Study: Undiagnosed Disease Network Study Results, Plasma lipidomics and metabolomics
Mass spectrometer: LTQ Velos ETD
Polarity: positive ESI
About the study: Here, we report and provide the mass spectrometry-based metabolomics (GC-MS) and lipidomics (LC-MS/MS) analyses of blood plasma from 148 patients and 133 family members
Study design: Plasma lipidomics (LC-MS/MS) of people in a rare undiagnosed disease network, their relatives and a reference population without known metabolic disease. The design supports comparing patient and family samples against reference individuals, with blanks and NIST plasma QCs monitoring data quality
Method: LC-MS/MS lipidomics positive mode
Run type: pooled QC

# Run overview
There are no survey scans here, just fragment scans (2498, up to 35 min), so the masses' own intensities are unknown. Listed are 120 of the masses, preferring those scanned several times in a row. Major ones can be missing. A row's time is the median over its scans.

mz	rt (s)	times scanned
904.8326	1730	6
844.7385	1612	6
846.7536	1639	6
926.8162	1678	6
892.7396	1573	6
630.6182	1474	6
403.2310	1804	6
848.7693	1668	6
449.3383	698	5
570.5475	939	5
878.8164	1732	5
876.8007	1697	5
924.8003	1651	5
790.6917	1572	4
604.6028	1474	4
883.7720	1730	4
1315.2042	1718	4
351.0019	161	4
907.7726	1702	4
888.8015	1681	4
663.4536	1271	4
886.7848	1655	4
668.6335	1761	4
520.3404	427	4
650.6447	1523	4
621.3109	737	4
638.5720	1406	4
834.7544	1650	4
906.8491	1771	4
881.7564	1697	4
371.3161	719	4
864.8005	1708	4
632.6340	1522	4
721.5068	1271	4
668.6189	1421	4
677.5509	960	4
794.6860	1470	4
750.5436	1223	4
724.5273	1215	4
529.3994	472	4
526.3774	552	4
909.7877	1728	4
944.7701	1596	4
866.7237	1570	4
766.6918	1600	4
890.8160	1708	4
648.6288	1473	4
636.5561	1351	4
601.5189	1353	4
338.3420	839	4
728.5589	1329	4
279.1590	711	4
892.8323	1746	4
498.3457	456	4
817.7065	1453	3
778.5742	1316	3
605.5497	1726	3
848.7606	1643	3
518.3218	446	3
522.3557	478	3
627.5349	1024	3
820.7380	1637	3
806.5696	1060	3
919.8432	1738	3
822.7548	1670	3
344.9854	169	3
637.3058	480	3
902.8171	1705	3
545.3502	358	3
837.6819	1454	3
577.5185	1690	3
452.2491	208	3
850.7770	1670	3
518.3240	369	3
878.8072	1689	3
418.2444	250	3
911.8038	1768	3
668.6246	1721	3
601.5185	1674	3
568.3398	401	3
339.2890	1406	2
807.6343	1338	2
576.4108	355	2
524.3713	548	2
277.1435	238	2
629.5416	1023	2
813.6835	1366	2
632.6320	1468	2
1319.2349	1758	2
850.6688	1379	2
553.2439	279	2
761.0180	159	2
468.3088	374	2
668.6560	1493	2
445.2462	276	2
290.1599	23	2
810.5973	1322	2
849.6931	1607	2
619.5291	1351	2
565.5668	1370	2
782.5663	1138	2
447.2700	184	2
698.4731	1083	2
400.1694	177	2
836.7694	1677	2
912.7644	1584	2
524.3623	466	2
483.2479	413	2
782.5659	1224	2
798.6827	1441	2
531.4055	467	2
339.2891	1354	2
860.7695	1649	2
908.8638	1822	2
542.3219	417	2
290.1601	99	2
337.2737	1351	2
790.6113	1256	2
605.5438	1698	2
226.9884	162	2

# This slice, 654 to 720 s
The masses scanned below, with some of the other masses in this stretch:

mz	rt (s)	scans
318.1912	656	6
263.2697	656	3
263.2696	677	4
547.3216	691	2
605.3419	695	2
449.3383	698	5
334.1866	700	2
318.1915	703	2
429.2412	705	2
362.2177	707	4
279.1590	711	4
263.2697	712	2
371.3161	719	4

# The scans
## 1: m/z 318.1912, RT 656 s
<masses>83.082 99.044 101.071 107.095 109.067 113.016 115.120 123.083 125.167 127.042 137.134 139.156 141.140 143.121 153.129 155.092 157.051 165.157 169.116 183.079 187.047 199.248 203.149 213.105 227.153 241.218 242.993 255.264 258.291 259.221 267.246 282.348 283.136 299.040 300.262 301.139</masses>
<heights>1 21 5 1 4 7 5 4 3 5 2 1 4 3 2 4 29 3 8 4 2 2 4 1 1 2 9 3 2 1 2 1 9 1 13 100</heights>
Ion formula C15H28NO6+; adduct and structure open. A better scan would help confirm this. Much of the strong signal is not assigned to this ion.

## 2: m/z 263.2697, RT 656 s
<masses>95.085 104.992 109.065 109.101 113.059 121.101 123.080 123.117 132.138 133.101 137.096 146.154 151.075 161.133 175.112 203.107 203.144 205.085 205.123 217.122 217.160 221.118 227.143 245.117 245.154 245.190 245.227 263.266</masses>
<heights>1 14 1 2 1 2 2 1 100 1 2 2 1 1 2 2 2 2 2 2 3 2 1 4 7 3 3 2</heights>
Best ion formula, uncertain: C14H35N2O2+. Confidence 0.74.
Annotated peaks: 132.138 C7H18NO+ loss of C7H17NO

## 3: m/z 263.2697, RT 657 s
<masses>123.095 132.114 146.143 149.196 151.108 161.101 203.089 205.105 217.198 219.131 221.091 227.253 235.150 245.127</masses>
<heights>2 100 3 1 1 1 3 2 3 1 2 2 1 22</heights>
Best ion formula, uncertain: C14H35N2O2+. A better scan would help confirm this.

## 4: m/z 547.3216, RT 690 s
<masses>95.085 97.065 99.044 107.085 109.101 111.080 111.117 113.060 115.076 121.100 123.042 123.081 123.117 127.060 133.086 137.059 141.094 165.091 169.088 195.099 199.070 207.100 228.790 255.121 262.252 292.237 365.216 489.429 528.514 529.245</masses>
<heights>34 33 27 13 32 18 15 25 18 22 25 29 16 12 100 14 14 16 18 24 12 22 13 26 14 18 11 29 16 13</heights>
Low-mass fragments fit 133.086 C6H13O3+, 123.117 C9H15+, 123.081 C8H11O+, 115.076 C6H11O2+, 113.060 C6H9O2+, 111.117 C8H15+, 111.080 C7H11O+, 109.101 C8H13+, 107.085 C8H11+, 99.044 C5H7O2+, 97.065 C6H9O+, 95.085 C7H11+. No formula scored well. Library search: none.

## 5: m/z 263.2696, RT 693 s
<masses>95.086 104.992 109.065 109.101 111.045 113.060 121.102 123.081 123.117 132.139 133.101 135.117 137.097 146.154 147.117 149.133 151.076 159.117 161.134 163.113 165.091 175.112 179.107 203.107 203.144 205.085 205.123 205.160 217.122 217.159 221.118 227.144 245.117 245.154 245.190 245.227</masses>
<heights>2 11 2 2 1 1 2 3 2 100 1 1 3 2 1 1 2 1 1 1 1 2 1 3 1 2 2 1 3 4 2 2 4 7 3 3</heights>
Best ion formula, uncertain: C14H35N2O2+. Confidence 0.74.
Annotated peaks: 132.139 C7H18NO+ loss of C7H17NO

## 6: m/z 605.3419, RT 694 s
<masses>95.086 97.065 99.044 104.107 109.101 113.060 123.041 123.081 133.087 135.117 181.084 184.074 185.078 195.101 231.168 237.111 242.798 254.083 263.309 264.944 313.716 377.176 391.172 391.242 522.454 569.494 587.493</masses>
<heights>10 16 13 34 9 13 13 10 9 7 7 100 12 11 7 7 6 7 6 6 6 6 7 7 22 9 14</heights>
Low-mass fragments fit 135.117 C10H15+, 133.087 C6H13O3+, 123.081 C8H11O+, 113.060 C6H9O2+, 109.101 C8H13+, 104.107 C5H14NO+, 97.065 C6H9O+, 95.086 C7H11+. No formula scored well. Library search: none.

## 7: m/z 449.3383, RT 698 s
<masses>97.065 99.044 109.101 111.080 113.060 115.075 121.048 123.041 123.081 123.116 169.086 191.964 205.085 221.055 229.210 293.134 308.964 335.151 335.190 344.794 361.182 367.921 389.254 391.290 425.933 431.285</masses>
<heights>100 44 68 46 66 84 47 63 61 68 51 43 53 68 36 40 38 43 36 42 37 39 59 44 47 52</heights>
Best ion formula, uncertain: C26H45N2O4+. A better scan would help confirm this. Confidence 0.80.
Annotated peaks: 97.065 C6H9O+; 99.044 C5H7O2+; 109.101 C8H13+; 111.080 C7H11O+; 113.060 C6H9O2+; 115.075 C6H11O2+; 123.041 C2H7N2O4+; 123.081 C8H11O+; 123.116 C9H15+; 169.086 C9H13O3+; 205.085 C12H13O3+

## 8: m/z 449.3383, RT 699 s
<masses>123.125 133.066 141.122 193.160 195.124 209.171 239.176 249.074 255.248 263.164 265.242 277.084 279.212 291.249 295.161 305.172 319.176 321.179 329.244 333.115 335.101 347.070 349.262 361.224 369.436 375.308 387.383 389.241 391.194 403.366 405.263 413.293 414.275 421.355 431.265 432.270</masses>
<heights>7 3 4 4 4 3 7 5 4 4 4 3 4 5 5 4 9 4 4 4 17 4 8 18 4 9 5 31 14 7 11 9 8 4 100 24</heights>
Best ion formula, uncertain: C26H45N2O4+. A better scan would help confirm this.

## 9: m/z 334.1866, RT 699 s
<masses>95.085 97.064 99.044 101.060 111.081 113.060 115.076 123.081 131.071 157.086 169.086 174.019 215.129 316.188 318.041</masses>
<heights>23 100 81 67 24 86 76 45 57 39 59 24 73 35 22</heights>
Best ion formula, uncertain: C15H28NO7+. The call may need more than this one scan. Confidence 0.77.
Annotated peaks: 95.085 C7H11+; 97.064 C6H9O+; 99.044 C5H7O2+; 101.060 C5H9O2+; 111.081 C7H11O+; 113.060 C6H9O2+; 115.076 C6H11O2+; 123.081 C8H11O+; 131.071 C6H11O3+; 157.086 C8H13O3+ loss of C7H15NO4; 169.086 C9H13O3+ loss of C6H15NO4; 215.129 C11H19O4+ loss of C4H9NO3

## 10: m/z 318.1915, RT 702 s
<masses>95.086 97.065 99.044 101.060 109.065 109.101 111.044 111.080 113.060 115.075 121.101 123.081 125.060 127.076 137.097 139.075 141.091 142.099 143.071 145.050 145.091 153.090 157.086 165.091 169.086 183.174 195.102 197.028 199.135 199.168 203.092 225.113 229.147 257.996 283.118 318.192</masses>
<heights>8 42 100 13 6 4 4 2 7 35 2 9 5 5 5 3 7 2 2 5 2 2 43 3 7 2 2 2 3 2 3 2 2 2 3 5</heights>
C15H28NO6+; most likely C15H24O6 as [M+NH4]+. No structure assigned. Confidence 0.87.
Annotated peaks: 95.086 C7H11+; 97.065 C6H9O+; 99.044 C5H7O2+; 101.060 C5H9O2+; 109.065 C7H9O+; 109.101 C8H13+; 113.060 C6H9O2+; 115.075 C6H11O2+; 123.081 C8H11O+ loss of C7H17NO5; 125.060 C7H9O2+ loss of C8H19NO4; 127.076 C7H11O2+ loss of C8H17NO4; 137.097 C9H13O+ loss of C6H15NO5; 141.091 C8H13O2+ loss of C7H15NO4; 145.050 C6H9O4+ loss of C9H19NO2; 157.086 C8H13O3+ loss of C7H15NO3; 169.086 C9H13O3+ loss of C6H15NO3; 318.192 precursor
Possible structures for C15H24O6 [M+NH4]+ (probability): CC=COC1C(C2COC(C)(C)O2)OC2OC(C)(C)OC21: 0.11; something else: 0.89

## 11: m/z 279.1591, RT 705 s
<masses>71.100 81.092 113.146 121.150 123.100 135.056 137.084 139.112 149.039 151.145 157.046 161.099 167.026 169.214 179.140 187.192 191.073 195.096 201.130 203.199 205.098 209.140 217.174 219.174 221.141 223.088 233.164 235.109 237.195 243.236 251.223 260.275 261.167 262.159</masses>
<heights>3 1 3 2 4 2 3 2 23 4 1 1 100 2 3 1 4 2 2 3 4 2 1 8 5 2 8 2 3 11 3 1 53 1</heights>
Ion formula C16H23O4+; adduct and structure open. A better scan would help confirm this. Much of the strong signal is not assigned to this ion.

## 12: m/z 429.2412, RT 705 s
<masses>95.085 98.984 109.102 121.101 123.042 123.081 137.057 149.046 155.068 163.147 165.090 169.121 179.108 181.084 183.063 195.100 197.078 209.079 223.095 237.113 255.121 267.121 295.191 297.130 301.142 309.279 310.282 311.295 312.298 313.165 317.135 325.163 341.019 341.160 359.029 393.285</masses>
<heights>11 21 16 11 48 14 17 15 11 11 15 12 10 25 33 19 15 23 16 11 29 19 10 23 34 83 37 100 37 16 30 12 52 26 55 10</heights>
Low-mass fragments fit 149.046 C6H5N4O+, 123.081 C8H11O+, 109.102 C8H13+, 95.085 C7H11+. No formula scored well. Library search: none.

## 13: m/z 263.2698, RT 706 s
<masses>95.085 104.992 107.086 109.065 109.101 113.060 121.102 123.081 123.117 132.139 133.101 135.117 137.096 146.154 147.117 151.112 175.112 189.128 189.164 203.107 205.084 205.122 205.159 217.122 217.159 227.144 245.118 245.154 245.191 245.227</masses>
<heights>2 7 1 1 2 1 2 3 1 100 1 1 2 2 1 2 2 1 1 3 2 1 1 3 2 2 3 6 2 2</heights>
Best ion formula, uncertain: C14H35N2O2+. Confidence 0.74.
Annotated peaks: 132.139 C7H18NO+ loss of C7H17NO

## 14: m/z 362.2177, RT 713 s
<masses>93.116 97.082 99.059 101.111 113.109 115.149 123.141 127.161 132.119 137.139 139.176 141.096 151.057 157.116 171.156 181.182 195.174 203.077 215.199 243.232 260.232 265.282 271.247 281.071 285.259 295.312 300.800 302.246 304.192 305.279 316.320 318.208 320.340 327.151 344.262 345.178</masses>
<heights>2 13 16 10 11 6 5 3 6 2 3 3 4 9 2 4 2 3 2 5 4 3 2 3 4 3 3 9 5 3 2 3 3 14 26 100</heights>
Ion formula C17H32NO7+; adduct and structure open. A better scan would help confirm this.

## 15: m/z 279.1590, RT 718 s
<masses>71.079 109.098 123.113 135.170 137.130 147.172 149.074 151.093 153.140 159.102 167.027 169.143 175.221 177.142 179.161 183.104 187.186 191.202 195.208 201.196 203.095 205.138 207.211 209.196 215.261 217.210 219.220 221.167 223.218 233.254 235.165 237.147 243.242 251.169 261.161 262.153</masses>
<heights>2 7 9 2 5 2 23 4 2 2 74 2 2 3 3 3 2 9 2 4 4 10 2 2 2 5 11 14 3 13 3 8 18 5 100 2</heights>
Ion formula C16H23O4+; adduct and structure open. A better scan would help confirm this. Much of the strong signal is not assigned to this ion.

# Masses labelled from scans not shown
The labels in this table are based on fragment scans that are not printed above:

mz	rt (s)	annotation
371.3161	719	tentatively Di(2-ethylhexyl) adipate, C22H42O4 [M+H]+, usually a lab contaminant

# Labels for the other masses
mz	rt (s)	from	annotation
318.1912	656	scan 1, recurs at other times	probably C15H28NO6+ (the spectrum may be mixed) (perhaps background, or a peak's tail)
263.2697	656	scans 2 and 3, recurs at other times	tentatively C14H35N2O2+ (perhaps background, or a peak's tail)
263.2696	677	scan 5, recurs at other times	tentatively C14H35N2O2+ (perhaps background, or a peak's tail)
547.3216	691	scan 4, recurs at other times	unknown (perhaps background, or a peak's tail)
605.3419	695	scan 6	unknown
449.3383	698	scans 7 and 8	tentatively C26H45N2O4+
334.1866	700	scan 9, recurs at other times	tentatively C15H28NO7+ (perhaps background, or a peak's tail)
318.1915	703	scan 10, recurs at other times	probably C15H24O6 [M+NH4]+ (perhaps background, or a peak's tail)
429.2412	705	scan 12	unknown
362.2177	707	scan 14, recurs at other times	probably C17H32NO7+ (perhaps background, or a peak's tail)
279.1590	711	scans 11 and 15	probably C16H23O4+ (the spectrum may be mixed)
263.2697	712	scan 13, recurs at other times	tentatively C14H35N2O2+ (perhaps background, or a peak's tail)